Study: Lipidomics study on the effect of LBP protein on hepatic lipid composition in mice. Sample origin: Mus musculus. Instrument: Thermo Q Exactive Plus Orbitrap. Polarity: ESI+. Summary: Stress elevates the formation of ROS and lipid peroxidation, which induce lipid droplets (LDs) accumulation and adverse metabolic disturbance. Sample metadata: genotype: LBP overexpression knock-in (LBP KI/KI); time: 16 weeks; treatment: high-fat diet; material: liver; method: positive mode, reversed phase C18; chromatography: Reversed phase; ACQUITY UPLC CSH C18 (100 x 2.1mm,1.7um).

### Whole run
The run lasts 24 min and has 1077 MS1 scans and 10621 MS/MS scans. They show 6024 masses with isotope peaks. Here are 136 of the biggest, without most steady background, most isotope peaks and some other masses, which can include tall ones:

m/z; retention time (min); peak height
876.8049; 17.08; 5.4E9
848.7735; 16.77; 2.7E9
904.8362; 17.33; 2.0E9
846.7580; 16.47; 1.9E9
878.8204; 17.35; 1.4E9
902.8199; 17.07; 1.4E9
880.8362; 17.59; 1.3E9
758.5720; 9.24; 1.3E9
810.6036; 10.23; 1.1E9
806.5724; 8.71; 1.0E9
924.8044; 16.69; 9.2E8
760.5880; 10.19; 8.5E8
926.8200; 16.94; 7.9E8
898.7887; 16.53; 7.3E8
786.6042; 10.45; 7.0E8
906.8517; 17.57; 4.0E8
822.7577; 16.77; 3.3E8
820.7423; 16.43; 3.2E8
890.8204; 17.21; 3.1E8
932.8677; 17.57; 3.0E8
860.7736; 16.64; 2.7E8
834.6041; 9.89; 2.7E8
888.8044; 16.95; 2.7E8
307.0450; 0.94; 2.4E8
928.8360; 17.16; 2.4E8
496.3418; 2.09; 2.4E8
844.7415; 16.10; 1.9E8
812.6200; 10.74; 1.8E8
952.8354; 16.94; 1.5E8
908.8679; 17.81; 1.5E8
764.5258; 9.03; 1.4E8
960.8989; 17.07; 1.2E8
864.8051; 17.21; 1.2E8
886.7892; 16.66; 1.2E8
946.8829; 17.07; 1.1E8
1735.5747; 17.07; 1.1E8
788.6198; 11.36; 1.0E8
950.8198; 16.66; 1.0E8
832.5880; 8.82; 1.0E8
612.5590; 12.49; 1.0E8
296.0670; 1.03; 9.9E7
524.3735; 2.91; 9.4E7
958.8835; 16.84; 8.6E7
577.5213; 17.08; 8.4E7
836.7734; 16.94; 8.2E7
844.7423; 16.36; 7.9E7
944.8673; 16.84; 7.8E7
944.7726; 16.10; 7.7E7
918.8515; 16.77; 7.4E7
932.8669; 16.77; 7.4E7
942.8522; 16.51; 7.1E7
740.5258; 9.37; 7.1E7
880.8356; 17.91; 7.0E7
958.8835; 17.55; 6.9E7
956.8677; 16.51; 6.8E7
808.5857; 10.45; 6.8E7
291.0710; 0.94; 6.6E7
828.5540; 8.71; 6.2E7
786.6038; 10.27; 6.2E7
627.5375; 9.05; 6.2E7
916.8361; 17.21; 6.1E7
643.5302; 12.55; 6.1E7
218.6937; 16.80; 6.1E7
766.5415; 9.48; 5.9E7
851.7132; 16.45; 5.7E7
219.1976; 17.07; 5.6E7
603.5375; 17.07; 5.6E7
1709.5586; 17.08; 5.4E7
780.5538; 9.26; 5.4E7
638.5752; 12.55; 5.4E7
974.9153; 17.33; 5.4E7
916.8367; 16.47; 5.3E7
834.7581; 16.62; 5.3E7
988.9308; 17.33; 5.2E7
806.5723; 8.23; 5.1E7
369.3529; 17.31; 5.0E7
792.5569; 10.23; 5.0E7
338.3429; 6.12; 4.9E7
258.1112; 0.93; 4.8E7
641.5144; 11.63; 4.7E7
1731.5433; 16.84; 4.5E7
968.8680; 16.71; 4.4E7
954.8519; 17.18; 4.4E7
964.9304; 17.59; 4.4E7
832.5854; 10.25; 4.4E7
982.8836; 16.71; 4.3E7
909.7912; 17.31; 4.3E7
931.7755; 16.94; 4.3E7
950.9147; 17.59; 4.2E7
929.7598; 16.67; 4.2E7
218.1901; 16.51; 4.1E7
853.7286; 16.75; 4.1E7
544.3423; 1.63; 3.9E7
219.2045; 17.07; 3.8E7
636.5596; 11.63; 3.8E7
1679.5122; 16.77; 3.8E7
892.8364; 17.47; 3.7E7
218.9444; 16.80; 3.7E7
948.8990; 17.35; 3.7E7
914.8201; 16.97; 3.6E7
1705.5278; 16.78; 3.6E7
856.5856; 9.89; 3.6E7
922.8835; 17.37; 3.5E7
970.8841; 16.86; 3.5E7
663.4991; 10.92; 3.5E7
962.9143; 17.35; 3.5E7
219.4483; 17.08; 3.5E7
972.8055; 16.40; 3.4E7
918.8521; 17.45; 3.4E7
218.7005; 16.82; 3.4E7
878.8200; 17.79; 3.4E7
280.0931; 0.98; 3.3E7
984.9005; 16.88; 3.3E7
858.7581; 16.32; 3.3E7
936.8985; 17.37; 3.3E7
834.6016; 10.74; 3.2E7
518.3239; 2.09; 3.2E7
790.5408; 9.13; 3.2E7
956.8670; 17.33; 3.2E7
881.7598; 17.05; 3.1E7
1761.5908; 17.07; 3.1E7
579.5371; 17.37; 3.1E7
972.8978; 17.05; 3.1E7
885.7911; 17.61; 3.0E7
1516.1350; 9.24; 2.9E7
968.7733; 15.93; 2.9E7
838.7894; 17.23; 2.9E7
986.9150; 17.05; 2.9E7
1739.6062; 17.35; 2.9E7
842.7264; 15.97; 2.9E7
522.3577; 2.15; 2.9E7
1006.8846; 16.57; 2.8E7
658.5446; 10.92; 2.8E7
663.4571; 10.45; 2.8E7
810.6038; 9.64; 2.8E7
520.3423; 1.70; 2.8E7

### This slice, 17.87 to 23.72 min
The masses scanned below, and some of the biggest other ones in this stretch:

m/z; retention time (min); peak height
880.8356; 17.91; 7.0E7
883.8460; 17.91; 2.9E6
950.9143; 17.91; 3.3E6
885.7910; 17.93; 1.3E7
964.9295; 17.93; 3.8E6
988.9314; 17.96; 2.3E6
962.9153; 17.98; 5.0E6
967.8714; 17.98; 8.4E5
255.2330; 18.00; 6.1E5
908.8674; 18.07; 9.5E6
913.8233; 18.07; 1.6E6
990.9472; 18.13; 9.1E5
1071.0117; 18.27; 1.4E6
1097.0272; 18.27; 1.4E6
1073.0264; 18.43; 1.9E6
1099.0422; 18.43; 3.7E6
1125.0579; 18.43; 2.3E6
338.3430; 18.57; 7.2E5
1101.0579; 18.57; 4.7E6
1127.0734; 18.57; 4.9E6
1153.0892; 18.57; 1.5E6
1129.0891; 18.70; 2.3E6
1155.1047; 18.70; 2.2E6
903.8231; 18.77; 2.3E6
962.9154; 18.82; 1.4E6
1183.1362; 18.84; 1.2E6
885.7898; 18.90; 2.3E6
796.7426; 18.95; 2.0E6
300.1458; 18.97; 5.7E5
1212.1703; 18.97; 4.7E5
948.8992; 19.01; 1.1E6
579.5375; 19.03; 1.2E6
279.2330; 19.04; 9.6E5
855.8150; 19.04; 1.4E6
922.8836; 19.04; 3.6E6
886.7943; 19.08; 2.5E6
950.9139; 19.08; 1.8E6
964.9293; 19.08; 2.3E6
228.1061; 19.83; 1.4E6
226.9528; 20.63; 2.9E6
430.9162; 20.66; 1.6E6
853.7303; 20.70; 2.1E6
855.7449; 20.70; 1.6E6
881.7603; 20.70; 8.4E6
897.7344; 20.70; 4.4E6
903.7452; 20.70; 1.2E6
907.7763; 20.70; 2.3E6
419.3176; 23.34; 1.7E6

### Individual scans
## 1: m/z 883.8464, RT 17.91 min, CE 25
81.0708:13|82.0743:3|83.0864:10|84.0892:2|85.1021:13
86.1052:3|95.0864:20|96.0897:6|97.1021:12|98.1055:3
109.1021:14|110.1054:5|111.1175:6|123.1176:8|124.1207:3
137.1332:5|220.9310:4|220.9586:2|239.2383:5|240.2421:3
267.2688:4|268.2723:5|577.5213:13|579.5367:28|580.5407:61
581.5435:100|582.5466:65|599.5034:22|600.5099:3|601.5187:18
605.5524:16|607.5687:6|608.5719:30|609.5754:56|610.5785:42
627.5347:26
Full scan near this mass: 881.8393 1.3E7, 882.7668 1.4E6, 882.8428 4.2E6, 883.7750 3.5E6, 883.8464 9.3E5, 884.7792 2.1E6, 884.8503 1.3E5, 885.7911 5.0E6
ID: By mass alone: 123.1176 C9H15+, 111.1175 C8H15+, 109.1021 C8H13+, 97.1021 C7H13+, 95.0864 C7H11+, 85.1021 C6H13+, 83.0864 C6H11+, 81.0708 C6H9+. The spectrum may be mixed.

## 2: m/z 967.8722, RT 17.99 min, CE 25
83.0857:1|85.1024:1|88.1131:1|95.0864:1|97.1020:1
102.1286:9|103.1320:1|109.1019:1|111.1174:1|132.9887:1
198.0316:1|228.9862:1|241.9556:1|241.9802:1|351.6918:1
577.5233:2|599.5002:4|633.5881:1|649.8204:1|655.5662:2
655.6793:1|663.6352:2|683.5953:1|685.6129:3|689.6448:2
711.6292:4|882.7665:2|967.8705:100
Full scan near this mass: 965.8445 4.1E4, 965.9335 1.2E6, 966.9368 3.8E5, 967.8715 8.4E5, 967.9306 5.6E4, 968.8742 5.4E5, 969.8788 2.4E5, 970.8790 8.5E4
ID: The ion is C61H116NaO6+. A better scan would help confirm this.

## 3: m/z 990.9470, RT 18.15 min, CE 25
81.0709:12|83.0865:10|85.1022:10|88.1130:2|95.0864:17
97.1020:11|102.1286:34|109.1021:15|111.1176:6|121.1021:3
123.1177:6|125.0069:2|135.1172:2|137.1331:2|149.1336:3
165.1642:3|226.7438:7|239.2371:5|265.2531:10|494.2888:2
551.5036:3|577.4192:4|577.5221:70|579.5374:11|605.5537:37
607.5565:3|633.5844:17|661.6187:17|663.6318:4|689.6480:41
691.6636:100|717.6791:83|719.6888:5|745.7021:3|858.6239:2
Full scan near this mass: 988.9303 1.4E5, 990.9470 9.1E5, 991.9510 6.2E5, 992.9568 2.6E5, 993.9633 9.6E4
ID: The ion is C63H124NO6+.
Peak formulas, by exact mass: 81.0709 = C6H9+ | 83.0865 = C6H11+ | 85.1022 = C6H13+ | 95.0864 = C7H11+ | 97.1020 = C7H13+ | 109.1021 = C8H13+ | 111.1176 = C8H15+ | 123.1177 = C9H15+ | 577.5221 = C37H69O4+ | 579.5374 = C37H71O4+ | 605.5537 = C39H73O4+ | 633.5844 = C41H77O4+ | 661.6187 = C43H81O4+ | 689.6480 = C45H85O4+ | 691.6636 = C45H87O4+ | 717.6791 = C47H89O4+

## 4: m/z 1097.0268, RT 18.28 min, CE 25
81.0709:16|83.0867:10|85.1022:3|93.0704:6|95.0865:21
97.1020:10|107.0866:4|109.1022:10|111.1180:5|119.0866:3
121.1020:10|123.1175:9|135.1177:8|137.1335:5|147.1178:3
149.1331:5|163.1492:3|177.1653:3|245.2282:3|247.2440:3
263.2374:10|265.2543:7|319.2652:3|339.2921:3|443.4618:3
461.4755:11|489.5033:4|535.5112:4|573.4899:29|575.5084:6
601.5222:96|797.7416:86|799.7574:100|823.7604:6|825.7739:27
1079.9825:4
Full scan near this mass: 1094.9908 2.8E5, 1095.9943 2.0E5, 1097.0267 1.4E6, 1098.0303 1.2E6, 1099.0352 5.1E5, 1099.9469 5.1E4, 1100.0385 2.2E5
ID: Ion formula probably C71H134NO6+.
Peak formulas, by exact mass: 81.0709 = C6H9+ | 83.0867 = C6H11+ | 93.0704 = C7H9+ | 95.0865 = C7H11+ | 97.1020 = C7H13+ | 109.1022 = C8H13+ | 111.1180 = C8H15+ | 123.1175 = C9H15+ | 135.1177 = C10H15+ | 137.1335 = C10H17+ | 149.1331 = C11H17+ | 265.2543 = C18H33O+ | 461.4755 = C32H61O+ | 797.7416 = C53H97O4+ | 799.7574 = C53H99O4+ | 823.7604 = C55H99O4+ | 825.7739 = C55H101O4+

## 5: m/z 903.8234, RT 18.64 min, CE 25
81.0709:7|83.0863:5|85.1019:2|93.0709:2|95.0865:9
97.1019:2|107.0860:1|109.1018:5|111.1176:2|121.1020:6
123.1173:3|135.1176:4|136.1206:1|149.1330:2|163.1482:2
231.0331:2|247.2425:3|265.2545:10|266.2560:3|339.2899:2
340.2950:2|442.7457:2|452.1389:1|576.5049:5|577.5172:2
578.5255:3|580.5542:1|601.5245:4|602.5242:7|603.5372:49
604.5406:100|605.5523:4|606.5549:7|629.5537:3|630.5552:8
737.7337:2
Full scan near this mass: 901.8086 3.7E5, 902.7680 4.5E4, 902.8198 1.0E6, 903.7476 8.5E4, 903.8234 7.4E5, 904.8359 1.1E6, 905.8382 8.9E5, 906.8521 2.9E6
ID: The ion is C57H108NO6+. The selected precursor is its M+1 isotope peak.

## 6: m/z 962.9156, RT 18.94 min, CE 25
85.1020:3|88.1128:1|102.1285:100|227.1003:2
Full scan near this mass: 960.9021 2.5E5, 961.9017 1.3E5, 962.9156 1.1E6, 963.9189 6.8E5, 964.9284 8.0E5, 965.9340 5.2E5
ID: Ion formula probably C61H120NO6+.

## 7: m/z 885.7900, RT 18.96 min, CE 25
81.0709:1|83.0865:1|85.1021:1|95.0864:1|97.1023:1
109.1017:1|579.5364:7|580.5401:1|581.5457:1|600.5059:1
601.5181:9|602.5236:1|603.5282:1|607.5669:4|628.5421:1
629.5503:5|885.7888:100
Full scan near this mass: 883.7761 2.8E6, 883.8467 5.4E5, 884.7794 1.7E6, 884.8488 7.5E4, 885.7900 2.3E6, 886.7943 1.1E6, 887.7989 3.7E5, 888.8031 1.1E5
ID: By mass alone: 109.1017 C8H13+, 97.1023 C7H13+, 95.0864 C7H11+, 85.1021 C6H13+, 83.0865 C6H11+, 81.0709 C6H9+.

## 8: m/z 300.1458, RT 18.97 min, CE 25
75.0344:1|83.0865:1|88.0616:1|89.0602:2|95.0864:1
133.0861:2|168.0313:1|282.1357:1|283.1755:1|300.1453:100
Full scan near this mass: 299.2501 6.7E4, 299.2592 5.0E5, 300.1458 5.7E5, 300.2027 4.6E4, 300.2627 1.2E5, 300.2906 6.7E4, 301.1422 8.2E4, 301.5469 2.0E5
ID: Ion formula probably C14H22NO6+. The call may need more than this one scan.
Peak formulas, by exact mass: 83.0865 = C6H11+ | 89.0602 = C4H9O2+ | 95.0864 = C7H11+ | 133.0861 = C6H13O3+ | 168.0313 = C7H6NO4+ | 282.1357 = C14H20NO5+ | 300.1453 = C14H22NO6+ (precursor)

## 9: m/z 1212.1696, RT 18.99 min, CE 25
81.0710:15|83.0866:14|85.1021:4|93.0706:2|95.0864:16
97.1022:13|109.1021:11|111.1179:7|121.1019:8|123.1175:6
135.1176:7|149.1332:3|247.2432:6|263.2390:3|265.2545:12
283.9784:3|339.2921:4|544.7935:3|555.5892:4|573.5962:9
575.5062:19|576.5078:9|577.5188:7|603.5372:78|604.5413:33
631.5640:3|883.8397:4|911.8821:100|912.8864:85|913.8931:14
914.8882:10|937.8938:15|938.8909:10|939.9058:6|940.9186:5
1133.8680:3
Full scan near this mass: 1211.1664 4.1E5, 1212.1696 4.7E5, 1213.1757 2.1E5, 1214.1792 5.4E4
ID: By mass alone: 135.1176 C10H15+, 123.1175 C9H15+, 111.1179 C8H15+, 109.1021 C8H13+, 97.1022 C7H13+, 95.0864 C7H11+, 83.0866 C6H11+, 81.0710 C6H9+.

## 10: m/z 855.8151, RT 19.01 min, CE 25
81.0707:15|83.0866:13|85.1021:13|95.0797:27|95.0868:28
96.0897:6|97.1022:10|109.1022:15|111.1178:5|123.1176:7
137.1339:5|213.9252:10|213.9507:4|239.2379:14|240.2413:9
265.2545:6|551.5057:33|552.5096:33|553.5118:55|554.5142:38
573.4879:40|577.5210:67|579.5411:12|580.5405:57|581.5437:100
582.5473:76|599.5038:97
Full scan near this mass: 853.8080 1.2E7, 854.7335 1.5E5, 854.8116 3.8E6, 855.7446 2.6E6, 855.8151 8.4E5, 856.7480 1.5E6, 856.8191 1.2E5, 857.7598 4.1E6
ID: By mass alone: 123.1176 C9H15+, 109.1022 C8H13+, 97.1022 C7H13+, 95.0868 C7H11+, 85.1021 C6H13+, 83.0866 C6H11+, 81.0707 C6H9+. The spectrum may be mixed.

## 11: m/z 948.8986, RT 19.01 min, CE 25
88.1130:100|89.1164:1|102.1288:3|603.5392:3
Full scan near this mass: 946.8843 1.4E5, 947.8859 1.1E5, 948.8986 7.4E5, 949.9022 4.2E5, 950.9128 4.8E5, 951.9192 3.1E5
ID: The ion is C60H118NO6+. A better scan would help confirm this.

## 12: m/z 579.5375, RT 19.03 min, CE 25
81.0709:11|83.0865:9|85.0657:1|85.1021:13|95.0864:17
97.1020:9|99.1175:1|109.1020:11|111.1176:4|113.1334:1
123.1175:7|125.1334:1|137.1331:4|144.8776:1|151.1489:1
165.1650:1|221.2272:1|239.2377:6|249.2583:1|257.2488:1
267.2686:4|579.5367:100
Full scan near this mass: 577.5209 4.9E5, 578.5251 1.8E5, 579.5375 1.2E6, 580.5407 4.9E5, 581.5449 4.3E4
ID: Ion C37H71O4+, likely [M+H-H2O]+ of C37H72O5; structure open.
Peak formulas, by exact mass: 81.0709 = C6H9+ | 83.0865 = C6H11+ | 85.0657 = C5H9O+ | 85.1021 = C6H13+ | 95.0864 = C7H11+ | 97.1020 = C7H13+ | 109.1020 = C8H13+ | 111.1176 = C8H15+ | 123.1175 = C9H15+ | 125.1334 = C9H17+ | 137.1331 = C10H17+ | 151.1489 = C11H19+ | 165.1650 = C12H21+ | 221.2272 = C16H29+ | 579.5367 = C37H71O4+ (precursor)

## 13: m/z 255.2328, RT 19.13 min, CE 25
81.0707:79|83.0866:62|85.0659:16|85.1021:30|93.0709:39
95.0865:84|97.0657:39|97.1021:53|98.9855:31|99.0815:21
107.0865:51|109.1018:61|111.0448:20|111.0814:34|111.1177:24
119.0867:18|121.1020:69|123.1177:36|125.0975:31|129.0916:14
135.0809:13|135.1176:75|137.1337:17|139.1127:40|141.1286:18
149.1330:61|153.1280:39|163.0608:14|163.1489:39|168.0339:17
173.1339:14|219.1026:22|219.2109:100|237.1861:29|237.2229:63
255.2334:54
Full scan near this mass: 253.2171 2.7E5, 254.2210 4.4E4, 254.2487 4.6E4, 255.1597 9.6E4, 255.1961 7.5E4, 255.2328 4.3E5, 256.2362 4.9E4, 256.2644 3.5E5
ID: The ion is C16H31O2+. Class: Fatty Acyls.
Peak formulas, by exact mass: 81.0707 = C6H9+ | 83.0866 = C6H11+ | 85.0659 = C5H9O+ | 85.1021 = C6H13+ | 93.0709 = C7H9+ | 95.0865 = C7H11+ | 97.0657 = C6H9O+ | 97.1021 = C7H13+ | 99.0815 = C6H11O+ | 107.0865 = C8H11+ | 109.1018 = C8H13+ | 111.0814 = C7H11O+ | 111.1177 = C8H15+ | 119.0867 = C9H11+ | 123.1177 = C9H15+ | 125.0975 = C8H13O+ | 129.0916 = C7H13O2+ | 135.1176 = C10H15+ | 137.1337 = C10H17+ | 139.1127 = C9H15O+ | 141.1286 = C9H17O+ | 153.1280 = C10H17O+ | 237.2229 = C16H29O+ | 255.2334 = C16H31O2+ (precursor)

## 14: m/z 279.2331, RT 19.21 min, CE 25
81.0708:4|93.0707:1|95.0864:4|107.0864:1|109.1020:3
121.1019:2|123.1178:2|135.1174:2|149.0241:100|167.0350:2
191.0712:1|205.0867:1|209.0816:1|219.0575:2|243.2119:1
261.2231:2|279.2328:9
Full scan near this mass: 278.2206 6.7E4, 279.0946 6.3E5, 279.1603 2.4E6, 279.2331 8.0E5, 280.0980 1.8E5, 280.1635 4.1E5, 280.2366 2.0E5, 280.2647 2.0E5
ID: The ion is C18H31O2+. Much of the strong signal is not assigned to this ion. The spectrum may be mixed.

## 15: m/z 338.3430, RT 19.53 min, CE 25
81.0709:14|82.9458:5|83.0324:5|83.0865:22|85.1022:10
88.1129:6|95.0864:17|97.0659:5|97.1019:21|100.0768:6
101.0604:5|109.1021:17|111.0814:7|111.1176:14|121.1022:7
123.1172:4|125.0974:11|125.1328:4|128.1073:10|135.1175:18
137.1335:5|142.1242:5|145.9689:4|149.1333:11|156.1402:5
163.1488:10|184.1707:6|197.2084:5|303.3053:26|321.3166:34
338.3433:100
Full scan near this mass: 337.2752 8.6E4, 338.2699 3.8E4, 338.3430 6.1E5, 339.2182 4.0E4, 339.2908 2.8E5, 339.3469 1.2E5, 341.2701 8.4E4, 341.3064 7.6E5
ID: The ion is C22H44NO+. Class: Fatty Acyls.
Peak formulas, by exact mass: 81.0709 = C6H9+ | 83.0865 = C6H11+ | 85.1022 = C6H13+ | 88.1129 = C5H14N+ | 95.0864 = C7H11+ | 97.0659 = C6H9O+ | 97.1019 = C7H13+ | 100.0768 = C5H10NO+ | 109.1021 = C8H13+ | 111.0814 = C7H11O+ | 111.1176 = C8H15+ | 123.1172 = C9H15+ | 125.0974 = C8H13O+ | 125.1328 = C9H17+ | 128.1073 = C7H14NO+ | 135.1175 = C10H15+ | 137.1335 = C10H17+ | 142.1242 = C8H16NO+ | 149.1333 = C11H17+ | 156.1402 = C9H18NO+ | 163.1488 = C12H19+ | 184.1707 = C11H22NO+ | 338.3433 = C22H44NO+ (precursor)

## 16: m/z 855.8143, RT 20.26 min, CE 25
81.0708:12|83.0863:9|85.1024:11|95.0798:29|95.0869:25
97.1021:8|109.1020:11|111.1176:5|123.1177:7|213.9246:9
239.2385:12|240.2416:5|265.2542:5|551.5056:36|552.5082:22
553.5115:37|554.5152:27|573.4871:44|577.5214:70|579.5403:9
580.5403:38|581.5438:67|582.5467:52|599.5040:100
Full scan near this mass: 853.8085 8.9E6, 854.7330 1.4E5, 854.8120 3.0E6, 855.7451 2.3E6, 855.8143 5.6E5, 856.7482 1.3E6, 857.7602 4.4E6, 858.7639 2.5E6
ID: Ion formula probably C52H107N2O6+. Another ion of the same compound would help confirm this. The spectrum may be mixed.

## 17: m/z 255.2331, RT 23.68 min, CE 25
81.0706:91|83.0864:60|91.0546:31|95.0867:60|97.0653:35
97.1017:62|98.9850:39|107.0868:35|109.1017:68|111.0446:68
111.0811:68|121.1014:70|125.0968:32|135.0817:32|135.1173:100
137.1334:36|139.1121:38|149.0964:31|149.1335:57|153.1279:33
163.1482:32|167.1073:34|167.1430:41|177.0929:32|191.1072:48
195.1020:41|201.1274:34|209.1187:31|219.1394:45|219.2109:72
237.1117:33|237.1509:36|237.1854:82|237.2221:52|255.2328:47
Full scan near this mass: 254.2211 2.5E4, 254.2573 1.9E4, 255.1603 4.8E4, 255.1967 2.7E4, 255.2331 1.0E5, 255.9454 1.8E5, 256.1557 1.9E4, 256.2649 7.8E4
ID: The ion is C16H31O2+.

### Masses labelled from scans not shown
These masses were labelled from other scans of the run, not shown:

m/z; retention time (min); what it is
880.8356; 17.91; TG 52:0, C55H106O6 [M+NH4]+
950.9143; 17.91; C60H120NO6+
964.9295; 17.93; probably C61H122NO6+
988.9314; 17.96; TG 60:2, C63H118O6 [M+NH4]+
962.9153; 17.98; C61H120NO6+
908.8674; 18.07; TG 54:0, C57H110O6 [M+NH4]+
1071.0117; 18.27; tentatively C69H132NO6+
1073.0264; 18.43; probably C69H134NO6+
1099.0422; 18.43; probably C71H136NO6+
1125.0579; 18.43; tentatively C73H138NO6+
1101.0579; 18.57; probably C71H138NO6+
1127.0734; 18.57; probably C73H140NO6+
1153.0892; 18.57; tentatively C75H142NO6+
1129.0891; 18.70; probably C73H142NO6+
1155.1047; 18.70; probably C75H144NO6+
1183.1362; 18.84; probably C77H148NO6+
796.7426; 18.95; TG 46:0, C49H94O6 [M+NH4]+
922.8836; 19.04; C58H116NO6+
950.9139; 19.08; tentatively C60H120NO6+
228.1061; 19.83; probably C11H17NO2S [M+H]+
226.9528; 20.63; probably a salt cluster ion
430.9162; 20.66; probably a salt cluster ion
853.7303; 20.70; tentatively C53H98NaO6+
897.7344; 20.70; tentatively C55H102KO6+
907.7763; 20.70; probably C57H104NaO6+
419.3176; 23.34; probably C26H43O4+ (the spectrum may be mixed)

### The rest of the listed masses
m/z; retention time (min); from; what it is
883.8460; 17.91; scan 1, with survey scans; probably an isotope peak of 880.8356
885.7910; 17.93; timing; probably [M+Na]+ of the molecule that gives 880.8356 (TG 52:0)
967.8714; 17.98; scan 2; probably C61H116NaO6+
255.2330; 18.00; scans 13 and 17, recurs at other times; C16H31O2+ (perhaps background, or a peak's tail)
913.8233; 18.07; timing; probably [M+Na]+ of the molecule that gives 908.8674 (TG 54:0)
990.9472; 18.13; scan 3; C63H124NO6+
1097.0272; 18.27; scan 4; tentatively C71H134NO6+
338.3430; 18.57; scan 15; C22H44NO+
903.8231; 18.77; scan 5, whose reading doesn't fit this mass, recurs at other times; unknown (perhaps background, or a peak's tail)
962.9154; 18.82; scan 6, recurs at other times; tentatively C61H120NO6+ (perhaps background, or a peak's tail)
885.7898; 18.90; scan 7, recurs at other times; unknown (perhaps background, or a peak's tail)
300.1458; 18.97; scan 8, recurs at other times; tentatively C14H22NO6+ (perhaps background, or a peak's tail)
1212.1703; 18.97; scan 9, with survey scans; probably an isotope peak of 1211.1675
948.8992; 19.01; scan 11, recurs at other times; probably C60H118NO6+ (perhaps background, or a peak's tail)
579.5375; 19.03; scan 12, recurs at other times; probably C37H72O5 [M+H-H2O]+ (perhaps background, or a peak's tail)
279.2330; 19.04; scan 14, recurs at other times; probably C18H31O2+ (the spectrum may be mixed) (perhaps background, or a peak's tail)
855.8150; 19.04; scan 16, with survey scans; probably an isotope peak of 852.8045, and not the ion that its scan alone suggests
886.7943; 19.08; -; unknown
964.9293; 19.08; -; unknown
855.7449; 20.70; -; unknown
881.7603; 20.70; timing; probably [M+Na]+ of the molecule that gives 897.7344 (tentatively C55H102O6)
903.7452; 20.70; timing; probably [M+2Na-H]+ of the molecule that gives 897.7344 (tentatively C55H102O6)

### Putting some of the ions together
- At 17.91 min, 2 masses probably come from one molecule, TG 52:0 (C55H106O6): 880.8356 [M+NH4]+ and 885.7910 [M+Na]+.
- At 18.07 min, 2 masses probably come from one molecule, TG 54:0 (C57H110O6): 908.8674 [M+NH4]+ and 913.8233 [M+Na]+.
- At 20.70 min, 3 masses probably come from one molecule, C55H102O6: 897.7344 [M+K]+, 881.7603 [M+Na]+ and 903.7452 [M+2Na-H]+.